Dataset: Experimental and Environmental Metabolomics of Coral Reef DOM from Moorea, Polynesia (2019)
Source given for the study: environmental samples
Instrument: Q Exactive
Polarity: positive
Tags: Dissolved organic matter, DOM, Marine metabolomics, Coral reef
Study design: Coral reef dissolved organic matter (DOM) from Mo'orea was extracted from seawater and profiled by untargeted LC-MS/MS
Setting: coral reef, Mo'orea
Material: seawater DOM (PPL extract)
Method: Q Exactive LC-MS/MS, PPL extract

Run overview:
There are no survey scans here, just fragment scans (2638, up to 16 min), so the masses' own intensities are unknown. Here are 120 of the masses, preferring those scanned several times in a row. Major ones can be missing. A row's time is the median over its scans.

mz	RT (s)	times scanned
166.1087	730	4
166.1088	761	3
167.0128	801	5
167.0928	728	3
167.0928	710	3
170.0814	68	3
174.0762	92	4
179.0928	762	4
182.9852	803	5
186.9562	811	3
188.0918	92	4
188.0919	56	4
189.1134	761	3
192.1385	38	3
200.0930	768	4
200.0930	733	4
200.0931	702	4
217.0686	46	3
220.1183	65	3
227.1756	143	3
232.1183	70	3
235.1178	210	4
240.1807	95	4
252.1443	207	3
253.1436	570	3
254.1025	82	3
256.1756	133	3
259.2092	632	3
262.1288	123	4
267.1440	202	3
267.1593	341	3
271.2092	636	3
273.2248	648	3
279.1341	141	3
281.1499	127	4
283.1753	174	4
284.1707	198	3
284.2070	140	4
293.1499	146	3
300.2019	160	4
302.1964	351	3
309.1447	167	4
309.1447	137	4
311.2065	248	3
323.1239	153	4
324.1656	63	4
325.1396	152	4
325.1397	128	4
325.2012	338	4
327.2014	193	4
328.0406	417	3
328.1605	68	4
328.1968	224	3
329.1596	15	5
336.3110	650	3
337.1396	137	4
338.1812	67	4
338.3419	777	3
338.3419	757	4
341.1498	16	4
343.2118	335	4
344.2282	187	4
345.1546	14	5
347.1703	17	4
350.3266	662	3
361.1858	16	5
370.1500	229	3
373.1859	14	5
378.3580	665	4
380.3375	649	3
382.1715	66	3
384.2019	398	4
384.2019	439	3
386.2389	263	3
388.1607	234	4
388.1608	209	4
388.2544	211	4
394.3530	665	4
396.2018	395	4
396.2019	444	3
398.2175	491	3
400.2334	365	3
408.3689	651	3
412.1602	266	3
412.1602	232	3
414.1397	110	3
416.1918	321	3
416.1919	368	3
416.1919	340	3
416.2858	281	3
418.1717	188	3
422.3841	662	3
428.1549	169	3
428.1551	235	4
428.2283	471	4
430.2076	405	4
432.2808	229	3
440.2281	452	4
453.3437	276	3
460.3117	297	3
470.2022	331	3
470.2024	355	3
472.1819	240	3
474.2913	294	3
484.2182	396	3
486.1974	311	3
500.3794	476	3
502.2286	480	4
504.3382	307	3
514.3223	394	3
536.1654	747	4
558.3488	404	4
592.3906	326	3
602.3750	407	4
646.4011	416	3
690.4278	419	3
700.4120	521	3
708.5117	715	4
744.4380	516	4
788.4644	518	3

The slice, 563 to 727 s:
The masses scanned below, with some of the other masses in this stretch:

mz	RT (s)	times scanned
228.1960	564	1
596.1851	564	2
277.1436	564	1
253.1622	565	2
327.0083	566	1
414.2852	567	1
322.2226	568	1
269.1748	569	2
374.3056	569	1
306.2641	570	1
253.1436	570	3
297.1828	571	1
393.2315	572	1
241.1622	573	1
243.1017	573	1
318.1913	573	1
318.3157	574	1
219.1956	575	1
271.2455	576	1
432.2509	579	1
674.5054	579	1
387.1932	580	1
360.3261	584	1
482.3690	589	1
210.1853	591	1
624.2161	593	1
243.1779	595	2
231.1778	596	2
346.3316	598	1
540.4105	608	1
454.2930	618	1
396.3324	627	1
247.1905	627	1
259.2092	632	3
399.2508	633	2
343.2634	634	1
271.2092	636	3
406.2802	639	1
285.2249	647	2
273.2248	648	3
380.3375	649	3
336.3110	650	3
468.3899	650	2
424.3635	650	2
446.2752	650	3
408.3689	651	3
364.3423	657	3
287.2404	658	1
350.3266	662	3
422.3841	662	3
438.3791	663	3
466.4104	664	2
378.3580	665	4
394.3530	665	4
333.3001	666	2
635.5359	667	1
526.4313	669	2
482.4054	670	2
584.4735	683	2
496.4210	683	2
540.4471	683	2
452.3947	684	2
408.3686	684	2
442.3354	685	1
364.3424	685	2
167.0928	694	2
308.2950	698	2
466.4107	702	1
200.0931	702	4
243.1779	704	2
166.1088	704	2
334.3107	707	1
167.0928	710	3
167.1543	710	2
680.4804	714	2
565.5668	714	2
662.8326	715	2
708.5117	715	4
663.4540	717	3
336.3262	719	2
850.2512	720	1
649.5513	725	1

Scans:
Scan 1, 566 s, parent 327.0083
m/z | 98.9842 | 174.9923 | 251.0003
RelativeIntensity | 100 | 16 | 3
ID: Ion formula probably C9H19Cl3O4P+. (p = 0.80).
Structure candidates for C9H18Cl3O4P [M+H]+, most likely first:
  Tris(2-chloropropyl) phosphate, CC(Cl)COP(=O)(OCC(C)Cl)OCC(C)Cl, p=0.39
  Tris(1-chloro-2-propyl)phosphate, CC(CCl)OP(=O)(OC(C)CCl)OC(C)CCl, p=0.17
  bis(1-chloropropan-2-yl) 2-chloropropyl phosphate, CC(Cl)COP(=O)(OC(C)CCl)OC(C)CCl, p=0.06
  1-chloropropan-2-yl bis(2-chloropropyl) phosphate, CC(Cl)COP(=O)(OCC(C)Cl)OC(C)CCl, p=0.04
  Tris(3-chloropropyl) phosphate, O=P(OCCCCl)(OCCCCl)OCCCCl, p=0.04
  something else, p=0.30

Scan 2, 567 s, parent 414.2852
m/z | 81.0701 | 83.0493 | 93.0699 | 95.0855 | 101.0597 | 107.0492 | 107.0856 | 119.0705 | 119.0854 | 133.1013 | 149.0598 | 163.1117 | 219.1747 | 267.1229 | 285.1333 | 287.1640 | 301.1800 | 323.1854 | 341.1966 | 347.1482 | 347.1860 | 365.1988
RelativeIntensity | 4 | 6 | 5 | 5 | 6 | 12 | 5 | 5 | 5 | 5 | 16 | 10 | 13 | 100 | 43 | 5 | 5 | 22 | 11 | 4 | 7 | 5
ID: The ion is C22H40NO6+. Much of the strong signal is not assigned to this ion.

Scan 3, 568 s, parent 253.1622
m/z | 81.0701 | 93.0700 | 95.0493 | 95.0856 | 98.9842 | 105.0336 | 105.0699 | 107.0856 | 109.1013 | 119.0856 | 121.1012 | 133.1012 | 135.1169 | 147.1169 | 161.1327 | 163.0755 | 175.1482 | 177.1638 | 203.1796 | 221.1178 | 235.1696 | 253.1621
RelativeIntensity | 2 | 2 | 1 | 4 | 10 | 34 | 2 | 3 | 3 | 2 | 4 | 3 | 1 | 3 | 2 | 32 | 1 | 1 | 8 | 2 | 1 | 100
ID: Small ions: 161.1327 C12H17+, 147.1169 C11H15+, 133.1012 C10H13+, 121.1012 C9H13+, 119.0856 C9H11+, 109.1013 C8H13+, 107.0856 C8H11+, 95.0856 C7H11+, 93.0700 C7H9+, 81.0701 C6H9+.

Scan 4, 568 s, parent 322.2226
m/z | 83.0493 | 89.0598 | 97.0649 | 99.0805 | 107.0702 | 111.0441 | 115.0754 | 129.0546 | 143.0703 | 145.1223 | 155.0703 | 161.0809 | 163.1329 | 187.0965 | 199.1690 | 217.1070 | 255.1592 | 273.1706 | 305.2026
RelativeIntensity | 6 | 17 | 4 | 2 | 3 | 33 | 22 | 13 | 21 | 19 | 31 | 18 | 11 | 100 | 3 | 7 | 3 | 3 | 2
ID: The ion is C15H32NO6+. (p = 1.00).
Assigned peaks:
  83.0493 C5H7O+
  89.0598 C4H9O2+
  111.0441 C6H7O2+
  115.0754 C6H11O2+
  129.0546 C6H9O3+
  143.0703 C7H11O3+
  145.1223 C8H17O2+ (loss of C7H15NO4)
  155.0703 C8H11O3+
  161.0809 C7H13O4+ (loss of C8H19NO2)
  163.1329 C8H19O3+ (loss of C7H13NO3)

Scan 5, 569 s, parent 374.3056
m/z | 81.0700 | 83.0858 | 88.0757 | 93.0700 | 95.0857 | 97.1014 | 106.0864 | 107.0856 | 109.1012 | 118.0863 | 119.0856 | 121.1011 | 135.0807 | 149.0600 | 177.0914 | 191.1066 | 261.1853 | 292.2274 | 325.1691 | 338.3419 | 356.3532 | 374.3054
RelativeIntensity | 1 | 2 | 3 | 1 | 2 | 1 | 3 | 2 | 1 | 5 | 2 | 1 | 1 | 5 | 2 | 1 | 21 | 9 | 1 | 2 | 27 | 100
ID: The ion is C24H40NO2+. This scan alone may not settle the call. (p = 0.97).
Assigned peaks:
  81.0700 C6H9+
  83.0858 C6H11+
  88.0757 C4H10NO+
  93.0700 C7H9+
  95.0857 C7H11+
  97.1014 C7H13+
  106.0864 C4H12NO2+
  107.0856 C8H11+
  109.1012 C8H13+
  118.0863 C5H12NO2+
  119.0856 C9H11+
  121.1011 C9H13+
  135.0807 C9H11O+
  149.0600 C9H9O2+
  177.0914 C11H13O2+ (loss of C13H27N)
  191.1066 C12H15O2+ (loss of C12H25N)
  261.1853 C17H25O2+ (loss of C7H15N)
  292.2274 C18H30NO2+ (loss of C6H10)
  374.3054 C24H40NO2+ precursor

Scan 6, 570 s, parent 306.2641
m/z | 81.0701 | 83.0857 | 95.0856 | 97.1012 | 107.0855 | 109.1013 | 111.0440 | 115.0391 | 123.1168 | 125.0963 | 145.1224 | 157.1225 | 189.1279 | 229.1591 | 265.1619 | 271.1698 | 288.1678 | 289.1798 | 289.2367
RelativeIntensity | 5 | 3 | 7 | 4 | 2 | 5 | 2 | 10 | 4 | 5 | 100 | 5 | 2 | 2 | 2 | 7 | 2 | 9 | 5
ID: Ion formula probably C16H36NO4+. (p = 0.67).
Assigned peaks:
  81.0701 C6H9+
  95.0856 C7H11+
  109.1013 C8H13+
  115.0391 C5H7O3+
  125.0963 C8H13O+
  145.1224 C8H17O2+ (loss of C8H19NO2)
  157.1225 C9H17O2+
  289.2367 C16H33O4+ (loss of NH3)

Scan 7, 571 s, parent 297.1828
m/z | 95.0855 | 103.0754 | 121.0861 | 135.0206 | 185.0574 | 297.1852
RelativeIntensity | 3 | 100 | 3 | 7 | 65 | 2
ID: Small ions: 103.0754 C5H11O2+. Ranked ion formulas (unconfirmed): C13H30O5P+ 0.14.

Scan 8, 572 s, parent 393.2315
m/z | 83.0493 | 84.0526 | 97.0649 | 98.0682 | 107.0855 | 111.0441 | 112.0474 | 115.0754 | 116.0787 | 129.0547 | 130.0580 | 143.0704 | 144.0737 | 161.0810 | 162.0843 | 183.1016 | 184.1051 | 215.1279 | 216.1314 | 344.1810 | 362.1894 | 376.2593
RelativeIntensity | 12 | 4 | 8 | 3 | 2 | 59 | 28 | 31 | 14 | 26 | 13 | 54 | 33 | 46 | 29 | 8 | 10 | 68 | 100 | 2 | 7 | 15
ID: Small ions: 161.0810 C7H13O4+, 143.0704 C7H11O3+, 129.0547 C6H9O3+, 115.0754 C6H11O2+, 111.0441 C6H7O2+, 97.0649 C6H9O+, 83.0493 C5H7O+.

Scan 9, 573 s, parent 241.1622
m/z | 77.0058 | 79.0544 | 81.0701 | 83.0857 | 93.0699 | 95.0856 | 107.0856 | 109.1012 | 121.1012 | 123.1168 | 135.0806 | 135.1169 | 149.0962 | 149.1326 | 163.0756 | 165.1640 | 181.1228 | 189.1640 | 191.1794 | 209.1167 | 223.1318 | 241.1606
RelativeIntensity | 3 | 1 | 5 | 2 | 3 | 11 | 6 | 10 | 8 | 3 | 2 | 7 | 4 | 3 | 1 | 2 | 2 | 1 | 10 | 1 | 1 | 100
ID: Ranked ion formulas (unconfirmed): C14H25OS+ 0.76. Assuming C14H25OS+: fragment formulas: 191.1794 C14H23+, 189.1640 C14H21+, 165.1640 C12H21+, 149.1326 C11H17+, 149.0962 C10H13O+, 135.1169 C10H15+, 135.0806 C9H11O+, 123.1168 C9H15+, 121.1012 C9H13+, 109.1012 C8H13+, 107.0856 C8H11+, 95.0856 C7H11+, 93.0699 C7H9+, 83.0857 C6H11+, 81.0701 C6H9+, 79.0544 C6H7+, 77.0058 C2H5OS+.

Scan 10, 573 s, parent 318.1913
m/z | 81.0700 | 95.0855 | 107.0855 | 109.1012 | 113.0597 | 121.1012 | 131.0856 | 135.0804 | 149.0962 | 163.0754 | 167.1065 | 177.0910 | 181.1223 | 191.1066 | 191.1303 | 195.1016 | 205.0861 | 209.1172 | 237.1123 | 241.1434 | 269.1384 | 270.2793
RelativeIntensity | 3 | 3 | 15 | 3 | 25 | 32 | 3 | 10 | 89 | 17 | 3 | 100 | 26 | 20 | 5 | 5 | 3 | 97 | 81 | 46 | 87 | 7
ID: C15H28NO6+; most likely C15H24O6 as [M+NH4]+. No structure assigned. (p = 1.00).
Assigned peaks:
  107.0855 C8H11+
  113.0597 C6H9O2+
  121.1012 C9H13+ (loss of C6H15NO6)
  135.0804 C9H11O+
  149.0962 C10H13O+
  163.0754 C10H11O2+
  181.1223 C11H17O2+ (loss of C4H11NO4)
  191.1066 C12H15O2+
  209.1172 C12H17O3+
  237.1123 C13H17O4+
  241.1434 C13H21O4+ (loss of C2H7NO2)
  269.1384 C14H21O5+

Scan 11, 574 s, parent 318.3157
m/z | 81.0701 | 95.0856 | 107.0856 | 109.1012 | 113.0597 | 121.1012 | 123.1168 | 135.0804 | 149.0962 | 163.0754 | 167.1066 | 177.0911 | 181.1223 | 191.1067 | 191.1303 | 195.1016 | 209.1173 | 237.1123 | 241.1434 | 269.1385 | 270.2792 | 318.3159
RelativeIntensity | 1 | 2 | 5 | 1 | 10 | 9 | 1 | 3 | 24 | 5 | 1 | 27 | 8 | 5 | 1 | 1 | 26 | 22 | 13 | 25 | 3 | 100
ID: Small ions: 121.1012 C9H13+, 113.0597 C6H9O2+, 109.1012 C8H13+, 107.0856 C8H11+, 95.0856 C7H11+, 81.0701 C6H9+.

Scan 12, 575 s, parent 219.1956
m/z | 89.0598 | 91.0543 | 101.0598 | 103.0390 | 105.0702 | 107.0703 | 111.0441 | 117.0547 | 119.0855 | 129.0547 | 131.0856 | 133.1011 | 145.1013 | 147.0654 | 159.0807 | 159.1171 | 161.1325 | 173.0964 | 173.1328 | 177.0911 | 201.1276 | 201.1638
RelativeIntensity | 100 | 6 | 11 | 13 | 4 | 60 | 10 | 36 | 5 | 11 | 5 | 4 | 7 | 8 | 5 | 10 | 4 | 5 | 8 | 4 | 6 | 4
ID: C12H27O3+; most likely C12H26O3 as [M+H]+. No structure assigned. (p = 0.93).
Assigned peaks:
  101.0598 C5H9O2+
  107.0703 C4H11O3+ (loss of C8H16)

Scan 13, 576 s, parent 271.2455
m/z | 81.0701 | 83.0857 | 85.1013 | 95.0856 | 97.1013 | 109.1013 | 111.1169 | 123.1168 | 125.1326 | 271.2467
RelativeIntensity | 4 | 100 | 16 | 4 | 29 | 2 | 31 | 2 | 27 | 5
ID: C17H35S+; most likely C17H34S as [M+H]+. No structure assigned. (p = 0.74).
Assigned peaks:
  81.0701 C6H9+
  83.0857 C6H11+ (loss of C11H24S)
  85.1013 C6H13+ (loss of C11H22S)
  95.0856 C7H11+
  97.1013 C7H13+ (loss of C10H22S)
  111.1169 C8H15+ (loss of C9H20S)
  125.1326 C9H17+ (loss of C8H18S)
  271.2467 C17H35S+ precursor

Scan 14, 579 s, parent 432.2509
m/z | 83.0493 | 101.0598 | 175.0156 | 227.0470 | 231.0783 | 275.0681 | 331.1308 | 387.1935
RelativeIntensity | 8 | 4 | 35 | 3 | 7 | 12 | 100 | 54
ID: Mass differences fit C2H7N to 387.1935. Ranked ion formulas (unconfirmed): C21H39NO6P+ 0.53. The first would be C21H38NO6P as [M+H]+. Assuming C21H39NO6P+: fragments: 387.1935 C19H32O6P+, 331.1308 C15H24O6P+, 275.0681 C11H16O6P+, 231.0783 C10H16O4P+, 175.0156 C6H8O4P+, 83.0493 C5H7O+.

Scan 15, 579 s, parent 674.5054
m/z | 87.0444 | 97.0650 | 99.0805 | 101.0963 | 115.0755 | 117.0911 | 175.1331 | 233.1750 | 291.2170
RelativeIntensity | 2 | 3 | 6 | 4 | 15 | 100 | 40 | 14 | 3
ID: Likely PPG (11), CC(O)COC(C)COC(C)COC(C)COC(C)COC(C)COC(C)COC(C)COC(C)COC(C)COC(C)CO (C33H68O12, [M+NH4]+). (p = 0.71). Class: Organooxygen compounds.
Assigned peaks:
  99.0805 C6H11O+
  101.0963 C6H13O+
  115.0755 C6H11O2+
  117.0911 C6H13O2+
  175.1331 C9H19O3+
  233.1750 C12H25O4+
Structure candidates for C33H68O12 [M+NH4]+, most likely first:
  PPG (11), CC(O)COC(C)COC(C)COC(C)COC(C)COC(C)COC(C)COC(C)COC(C)COC(C)COC(C)CO, p=0.71
  something else, p=0.29

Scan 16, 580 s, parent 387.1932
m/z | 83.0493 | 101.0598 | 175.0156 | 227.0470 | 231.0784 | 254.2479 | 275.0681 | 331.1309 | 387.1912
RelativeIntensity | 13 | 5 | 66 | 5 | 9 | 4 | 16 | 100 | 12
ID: Ion formula probably C21H27N2O5+.

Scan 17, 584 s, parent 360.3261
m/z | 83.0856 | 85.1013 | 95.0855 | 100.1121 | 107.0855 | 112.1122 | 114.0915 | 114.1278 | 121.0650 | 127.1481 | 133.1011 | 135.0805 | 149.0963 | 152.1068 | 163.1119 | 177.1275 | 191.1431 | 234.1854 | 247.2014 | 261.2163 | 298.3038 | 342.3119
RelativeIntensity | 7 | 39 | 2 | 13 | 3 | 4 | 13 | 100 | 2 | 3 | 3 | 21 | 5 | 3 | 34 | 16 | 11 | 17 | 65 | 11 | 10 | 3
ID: C24H42NO+; most likely C24H41NO as [M+H]+. No structure assigned. (p = 0.73).
Assigned peaks:
  83.0856 C6H11+
  85.1013 C6H13+
  100.1121 C6H14N+
  112.1122 C7H14N+
  114.0915 C6H12NO+
  114.1278 C7H16N+
  135.0805 C9H11O+
  149.0963 C10H13O+
  163.1119 C11H15O+ (loss of C13H27N)
  177.1275 C12H17O+ (loss of C12H25N)
  191.1431 C13H19O+ (loss of C11H23N)
  234.1854 C15H24NO+ (loss of C9H18)

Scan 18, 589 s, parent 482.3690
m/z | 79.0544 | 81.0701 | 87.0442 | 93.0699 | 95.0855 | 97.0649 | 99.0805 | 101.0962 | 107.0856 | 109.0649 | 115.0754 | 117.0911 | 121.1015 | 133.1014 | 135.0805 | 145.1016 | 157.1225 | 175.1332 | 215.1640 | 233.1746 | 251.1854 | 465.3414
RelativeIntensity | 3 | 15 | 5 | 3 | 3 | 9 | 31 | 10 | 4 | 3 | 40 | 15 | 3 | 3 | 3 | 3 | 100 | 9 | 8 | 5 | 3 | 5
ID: C24H52NO8+; most likely C24H48O8 as [M+NH4]+. No structure assigned. (p = 0.94).
Assigned peaks:
  81.0701 C6H9+
  87.0442 C4H7O2+
  97.0649 C6H9O+
  99.0805 C6H11O+
  101.0962 C6H13O+
  107.0856 C8H11+
  115.0754 C6H11O2+
  117.0911 C6H13O2+
  157.1225 C9H17O2+
  175.1332 C9H19O3+
  215.1640 C12H23O3+
  233.1746 C12H25O4+
  465.3414 C24H49O8+ (loss of NH3)

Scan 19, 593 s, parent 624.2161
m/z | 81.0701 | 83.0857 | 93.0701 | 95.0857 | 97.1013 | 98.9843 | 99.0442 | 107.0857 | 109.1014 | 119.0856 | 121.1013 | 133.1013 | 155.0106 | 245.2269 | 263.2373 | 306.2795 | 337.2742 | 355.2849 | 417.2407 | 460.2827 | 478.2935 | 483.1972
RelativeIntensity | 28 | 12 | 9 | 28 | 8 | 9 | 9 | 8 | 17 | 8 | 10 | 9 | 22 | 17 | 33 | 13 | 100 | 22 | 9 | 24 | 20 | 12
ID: Mass differences fit C2H8NO4P to 483.1972. Small ions: 133.1013 C10H13+, 121.1013 C9H13+, 119.0856 C9H11+, 109.1014 C8H13+, 107.0857 C8H11+, 99.0442 C5H7O2+, 97.1013 C7H13+, 95.0857 C7H11+, 93.0701 C7H9+, 83.0857 C6H11+, 81.0701 C6H9+.

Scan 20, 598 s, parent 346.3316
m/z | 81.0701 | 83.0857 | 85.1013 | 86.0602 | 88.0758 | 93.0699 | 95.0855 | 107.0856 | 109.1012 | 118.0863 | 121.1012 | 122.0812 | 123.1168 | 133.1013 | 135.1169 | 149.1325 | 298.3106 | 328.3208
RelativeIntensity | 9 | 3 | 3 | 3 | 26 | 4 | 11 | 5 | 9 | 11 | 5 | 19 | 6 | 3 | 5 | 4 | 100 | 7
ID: The ion is C20H44NO3+. (p = 1.00). Class: Organonitrogen compounds.
Assigned peaks:
  81.0701 C6H9+
  88.0758 C4H10NO+
  93.0699 C7H9+
  95.0855 C7H11+
  107.0856 C8H11+
  109.1012 C8H13+
  118.0863 C5H12NO2+
  121.1012 C9H13+
  122.0812 C4H12NO3+
  123.1168 C9H15+
  135.1169 C10H15+
  149.1325 C11H17+
  298.3106 C19H40NO+ (loss of CH4O2)
  328.3208 C20H42NO2+ (loss of H2O)
Structure candidates for C20H44NO3 [M]+, most likely first:
  CCCCCCCCCCCCCCCC[N+](O)(CCO)CCO (in silico), p=0.18
  something else, p=0.82

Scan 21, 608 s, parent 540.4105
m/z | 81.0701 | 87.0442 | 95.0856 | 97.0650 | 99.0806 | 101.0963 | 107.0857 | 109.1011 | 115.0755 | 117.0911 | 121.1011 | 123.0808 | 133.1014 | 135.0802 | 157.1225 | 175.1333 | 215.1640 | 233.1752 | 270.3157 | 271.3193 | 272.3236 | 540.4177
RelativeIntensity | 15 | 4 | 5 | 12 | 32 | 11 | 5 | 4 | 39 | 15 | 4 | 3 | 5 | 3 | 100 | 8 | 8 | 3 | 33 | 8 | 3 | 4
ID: The ion is C27H58NO9+. (p = 0.99). Class: Organooxygen compounds.
Assigned peaks:
  81.0701 C6H9+
  87.0442 C4H7O2+
  95.0856 C7H11+
  97.0650 C6H9O+
  99.0806 C6H11O+
  101.0963 C6H13O+
  107.0857 C8H11+
  115.0755 C6H11O2+
  117.0911 C6H13O2+
  133.1014 C10H13+
  157.1225 C9H17O2+
  175.1333 C9H19O3+
  215.1640 C12H23O3+
  270.3157 C18H40N+

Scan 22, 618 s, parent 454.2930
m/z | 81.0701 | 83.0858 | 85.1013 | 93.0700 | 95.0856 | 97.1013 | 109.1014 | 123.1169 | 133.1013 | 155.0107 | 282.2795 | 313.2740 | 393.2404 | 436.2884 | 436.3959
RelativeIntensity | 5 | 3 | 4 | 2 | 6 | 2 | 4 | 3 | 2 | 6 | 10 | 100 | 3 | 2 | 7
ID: Level 3: LPE 16:0 | C21H44NO7P | [M+H]+.
Assigned peaks:
  81.0701 C6H9+
  95.0856 C7H11+
  109.1014 C8H13+
  155.0107 C3H8O5P+
  282.2795 C18H36NO+ (loss of C3H9O6P)
  313.2740 C19H37O3+ (loss of C2H8NO4P)

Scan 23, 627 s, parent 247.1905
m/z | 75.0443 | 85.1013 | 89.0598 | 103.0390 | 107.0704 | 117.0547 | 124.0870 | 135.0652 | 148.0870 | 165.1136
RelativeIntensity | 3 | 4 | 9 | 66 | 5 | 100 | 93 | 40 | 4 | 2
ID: C13H27O4+; most likely C13H26O4 as [M+H]+. No structure assigned. (p = 0.93).
Assigned peaks:
  85.1013 C6H13+ (loss of C7H14O4)
  89.0598 C4H9O2+ (loss of C9H18O2)
  103.0390 C4H7O3+ (loss of C9H20O)
  107.0704 C4H11O3+ (loss of C9H16O)
  117.0547 C5H9O3+ (loss of C8H18O)
  135.0652 C5H11O4+ (loss of C8H16)

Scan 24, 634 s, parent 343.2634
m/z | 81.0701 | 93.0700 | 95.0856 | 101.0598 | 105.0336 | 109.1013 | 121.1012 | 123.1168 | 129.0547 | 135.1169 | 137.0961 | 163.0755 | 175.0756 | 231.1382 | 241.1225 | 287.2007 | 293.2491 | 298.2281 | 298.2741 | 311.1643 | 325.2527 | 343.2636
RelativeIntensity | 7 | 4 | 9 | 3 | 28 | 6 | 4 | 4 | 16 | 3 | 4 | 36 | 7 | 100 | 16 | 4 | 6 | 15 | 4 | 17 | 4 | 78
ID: The ion is C23H35O2+. (p = 0.98).
Assigned peaks:
  81.0701 C6H9+
  95.0856 C7H11+
  105.0336 C7H5O+
  109.1013 C8H13+
  121.1012 C9H13+
  163.0755 C10H11O2+ (loss of C13H24)
  175.0756 C11H11O2+ (loss of C12H24)
  231.1382 C15H19O2+ (loss of C8H16)
  343.2636 C23H35O2+ precursor

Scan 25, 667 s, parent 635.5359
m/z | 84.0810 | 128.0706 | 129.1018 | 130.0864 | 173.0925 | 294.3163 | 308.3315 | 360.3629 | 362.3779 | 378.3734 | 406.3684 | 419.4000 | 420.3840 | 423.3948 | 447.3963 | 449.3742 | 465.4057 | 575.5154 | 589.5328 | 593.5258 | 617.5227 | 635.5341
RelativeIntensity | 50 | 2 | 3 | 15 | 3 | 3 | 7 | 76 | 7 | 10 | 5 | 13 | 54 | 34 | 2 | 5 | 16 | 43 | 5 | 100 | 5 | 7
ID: Ion formula probably C38H71N2O5+. (p = 0.67).
Assigned peaks:
  84.0810 C5H10N+
  130.0864 C6H12NO2+
  308.3315 C21H42N+
  360.3629 C25H46N+
  362.3779 C25H48N+
  378.3734 C25H48NO+
  406.3684 C26H48NO2+
  419.4000 C27H51N2O+
  420.3840 C27H50NO2+
  423.3948 C26H51N2O2+
  449.3742 C27H49N2O3+ (loss of C11H22O2)
  465.4057 C28H53N2O3+ (loss of C10H18O2)
  575.5154 C36H67N2O3+ (loss of C2H4O2)
  589.5328 C37H69N2O3+ (loss of CH2O2)
  593.5258 C36H69N2O4+ (loss of C2H2O)
  635.5341 C38H71N2O5+ precursor

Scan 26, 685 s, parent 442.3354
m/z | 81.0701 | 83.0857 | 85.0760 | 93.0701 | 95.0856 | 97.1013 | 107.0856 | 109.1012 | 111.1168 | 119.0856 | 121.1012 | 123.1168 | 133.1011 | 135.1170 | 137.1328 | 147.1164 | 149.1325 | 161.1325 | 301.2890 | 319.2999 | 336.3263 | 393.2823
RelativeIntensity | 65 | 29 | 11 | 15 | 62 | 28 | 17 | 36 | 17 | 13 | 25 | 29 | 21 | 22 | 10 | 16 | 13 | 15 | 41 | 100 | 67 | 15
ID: Ion C25H48NO3S+; neutral C25H47NO3S, RDBE 3; structure open.
Assigned peaks:
  81.0701 C6H9+
  83.0857 C6H11+
  93.0701 C7H9+
  95.0856 C7H11+
  97.1013 C7H13+
  107.0856 C8H11+
  109.1012 C8H13+
  111.1168 C8H15+
  119.0856 C9H11+
  121.1012 C9H13+
  123.1168 C9H15+
  133.1011 C10H13+
  135.1170 C10H15+
  137.1328 C10H17+
  147.1164 C11H15+
  149.1325 C11H17+
  161.1325 C12H17+
  301.2890 C22H37+
  319.2999 C22H39O+ (loss of C3H9NO2S)
  336.3263 C22H42NO+ (loss of C3H6O2S)
  393.2823 C24H41O2S+

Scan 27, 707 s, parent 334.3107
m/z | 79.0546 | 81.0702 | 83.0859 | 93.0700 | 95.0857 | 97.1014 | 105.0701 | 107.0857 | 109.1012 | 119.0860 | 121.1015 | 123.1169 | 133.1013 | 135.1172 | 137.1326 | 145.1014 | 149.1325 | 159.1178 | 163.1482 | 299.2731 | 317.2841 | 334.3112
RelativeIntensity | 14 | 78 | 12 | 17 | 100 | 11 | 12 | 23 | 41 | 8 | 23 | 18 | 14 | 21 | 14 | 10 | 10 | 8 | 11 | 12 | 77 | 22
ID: The ion is C22H40NO+. (p = 1.00).
Assigned peaks:
  79.0546 C6H7+
  81.0702 C6H9+
  83.0859 C6H11+
  93.0700 C7H9+
  95.0857 C7H11+
  97.1014 C7H13+
  105.0701 C8H9+
  107.0857 C8H11+
  109.1012 C8H13+
  119.0860 C9H11+
  121.1015 C9H13+
  123.1169 C9H15+
  133.1013 C10H13+
  135.1172 C10H15+ (loss of C12H25NO)
  137.1326 C10H17+ (loss of C12H23NO)
  145.1014 C11H13+
  149.1325 C11H17+ (loss of C11H23NO)
  159.1178 C12H15+
  163.1482 C12H19+ (loss of C10H21NO)
  299.2731 C22H35+ (loss of H2O + NH3)
  317.2841 C22H37O+ (loss of NH3)
  334.3112 C22H40NO+ precursor

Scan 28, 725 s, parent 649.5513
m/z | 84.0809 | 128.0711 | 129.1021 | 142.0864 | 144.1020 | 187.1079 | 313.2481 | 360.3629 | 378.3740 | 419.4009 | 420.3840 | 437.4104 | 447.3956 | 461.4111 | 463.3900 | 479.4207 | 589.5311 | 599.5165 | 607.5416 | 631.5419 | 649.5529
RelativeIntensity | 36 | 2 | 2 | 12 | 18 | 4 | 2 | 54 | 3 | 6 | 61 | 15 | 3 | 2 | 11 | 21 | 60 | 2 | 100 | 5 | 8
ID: Ion formula probably C39H73N2O5+. (p = 0.80).
Assigned peaks:
  84.0809 C5H10N+
  142.0864 C7H12NO2+
  144.1020 C7H14NO2+
  187.1079 C8H15N2O3+
  360.3629 C25H46N+
  419.4009 C27H51N2O+
  420.3840 C27H50NO2+
  437.4104 C27H53N2O2+
  463.3900 C28H51N2O3+ (loss of C11H22O2)
  479.4207 C29H55N2O3+ (loss of C10H18O2)
  589.5311 C37H69N2O3+ (loss of C2H4O2)
  607.5416 C37H71N2O4+ (loss of C2H2O)
  631.5419 C39H71N2O4+ (loss of H2O)
  649.5529 C39H73N2O5+ precursor

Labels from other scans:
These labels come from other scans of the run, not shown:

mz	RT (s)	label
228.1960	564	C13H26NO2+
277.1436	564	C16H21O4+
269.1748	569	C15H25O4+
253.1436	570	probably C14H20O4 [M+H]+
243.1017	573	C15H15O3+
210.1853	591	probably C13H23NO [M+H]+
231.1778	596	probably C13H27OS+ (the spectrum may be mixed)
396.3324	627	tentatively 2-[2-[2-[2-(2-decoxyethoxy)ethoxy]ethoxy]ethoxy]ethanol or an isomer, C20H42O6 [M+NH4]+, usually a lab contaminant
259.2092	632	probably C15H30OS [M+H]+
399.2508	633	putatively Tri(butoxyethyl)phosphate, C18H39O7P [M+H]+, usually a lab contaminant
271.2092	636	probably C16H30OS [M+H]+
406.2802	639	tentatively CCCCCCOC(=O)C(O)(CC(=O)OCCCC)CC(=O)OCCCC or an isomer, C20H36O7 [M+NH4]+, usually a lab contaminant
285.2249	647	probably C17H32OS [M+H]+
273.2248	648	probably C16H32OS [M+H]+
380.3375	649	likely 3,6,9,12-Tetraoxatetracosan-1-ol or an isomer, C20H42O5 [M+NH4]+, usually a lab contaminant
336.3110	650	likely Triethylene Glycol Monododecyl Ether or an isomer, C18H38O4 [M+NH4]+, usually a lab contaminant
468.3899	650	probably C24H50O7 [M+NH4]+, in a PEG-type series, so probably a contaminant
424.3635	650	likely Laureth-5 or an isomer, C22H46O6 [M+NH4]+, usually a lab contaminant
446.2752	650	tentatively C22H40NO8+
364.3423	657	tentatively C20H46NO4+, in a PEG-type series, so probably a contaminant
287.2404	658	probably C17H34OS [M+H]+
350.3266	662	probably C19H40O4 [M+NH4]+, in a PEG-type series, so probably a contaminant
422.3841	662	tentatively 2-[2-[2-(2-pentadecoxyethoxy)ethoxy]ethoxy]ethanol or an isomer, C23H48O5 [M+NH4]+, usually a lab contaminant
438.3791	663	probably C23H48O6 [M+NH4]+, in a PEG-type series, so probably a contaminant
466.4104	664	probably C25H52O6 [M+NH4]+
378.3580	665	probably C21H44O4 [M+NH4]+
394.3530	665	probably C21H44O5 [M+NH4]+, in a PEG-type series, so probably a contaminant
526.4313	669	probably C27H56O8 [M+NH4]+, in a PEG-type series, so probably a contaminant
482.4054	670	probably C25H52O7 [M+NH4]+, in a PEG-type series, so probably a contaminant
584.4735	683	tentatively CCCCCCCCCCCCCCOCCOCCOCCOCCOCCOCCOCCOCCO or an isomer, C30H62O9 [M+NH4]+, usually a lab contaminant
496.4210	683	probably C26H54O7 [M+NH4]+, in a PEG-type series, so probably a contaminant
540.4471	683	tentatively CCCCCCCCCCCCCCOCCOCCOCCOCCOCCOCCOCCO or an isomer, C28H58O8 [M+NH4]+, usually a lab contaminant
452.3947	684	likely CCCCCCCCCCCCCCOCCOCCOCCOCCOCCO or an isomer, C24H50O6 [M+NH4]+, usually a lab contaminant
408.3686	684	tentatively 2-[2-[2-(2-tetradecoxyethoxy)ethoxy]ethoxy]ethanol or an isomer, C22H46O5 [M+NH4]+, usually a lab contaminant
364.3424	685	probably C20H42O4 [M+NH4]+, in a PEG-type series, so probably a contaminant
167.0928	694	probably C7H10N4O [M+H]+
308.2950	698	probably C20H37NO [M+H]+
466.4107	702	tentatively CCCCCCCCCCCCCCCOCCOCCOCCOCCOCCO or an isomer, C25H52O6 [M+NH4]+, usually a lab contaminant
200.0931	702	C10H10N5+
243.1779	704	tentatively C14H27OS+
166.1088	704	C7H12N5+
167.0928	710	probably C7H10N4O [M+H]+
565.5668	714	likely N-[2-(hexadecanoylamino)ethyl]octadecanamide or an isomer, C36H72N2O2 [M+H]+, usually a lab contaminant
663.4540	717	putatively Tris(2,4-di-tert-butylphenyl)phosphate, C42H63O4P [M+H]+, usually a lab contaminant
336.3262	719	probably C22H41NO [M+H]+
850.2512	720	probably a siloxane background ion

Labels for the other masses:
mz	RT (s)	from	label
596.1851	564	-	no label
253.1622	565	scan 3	no label
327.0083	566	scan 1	tentatively C9H19Cl3O4P+
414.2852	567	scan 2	probably C22H40NO6+ (the spectrum may be mixed)
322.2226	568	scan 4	C15H32NO6+
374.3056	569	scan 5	probably C24H40NO2+
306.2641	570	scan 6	tentatively C16H36NO4+
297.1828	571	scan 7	no label
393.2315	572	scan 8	no label
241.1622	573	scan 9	no label
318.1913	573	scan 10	probably C15H24O6 [M+NH4]+
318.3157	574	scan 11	no label
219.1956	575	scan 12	probably C12H26O3 [M+H]+
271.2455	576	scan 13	probably C17H34S [M+H]+
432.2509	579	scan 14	no label
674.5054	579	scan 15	likely PPG (11), C33H68O12 [M+NH4]+, usually a lab contaminant
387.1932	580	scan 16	tentatively C21H27N2O5+
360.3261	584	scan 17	probably C24H41NO [M+H]+
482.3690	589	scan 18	probably C24H48O8 [M+NH4]+
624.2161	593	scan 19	no label
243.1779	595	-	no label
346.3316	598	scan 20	C20H44NO3+
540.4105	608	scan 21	C27H58NO9+
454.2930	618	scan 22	LPE 16:0, C21H44NO7P [M+H]+
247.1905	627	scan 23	probably C13H26O4 [M+H]+
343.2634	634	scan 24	C23H35O2+
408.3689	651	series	likely a PEG-type polymer or detergent, in a series with steps of C2H4O
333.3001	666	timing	probably [M+H]+ of the molecule that gives 350.3266 (C19H40O4), in a PEG-type series, so probably a contaminant
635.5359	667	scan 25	tentatively C38H71N2O5+
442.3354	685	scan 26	C25H48NO3S+
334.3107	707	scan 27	C22H40NO+
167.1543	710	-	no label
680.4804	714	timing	probably [M+NH4]+ of the molecule that gives 663.4540 (putatively Tris(2,4-di-tert-butylphenyl)phosphate), usually a lab contaminant
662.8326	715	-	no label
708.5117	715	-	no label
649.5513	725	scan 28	tentatively C39H73N2O5+

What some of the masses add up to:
- At 662 s, 2 masses probably come from one molecule, C19H40O4, in a PEG-type series, so probably a contaminant: 350.3266 [M+NH4]+ and 333.3001 [M+H]+.
- At 717 s, 2 masses probably come from one molecule, putatively Tris(2,4-di-tert-butylphenyl)phosphate (C42H63O4P), usually a lab contaminant: 663.4540 [M+H]+ and 680.4804 [M+NH4]+.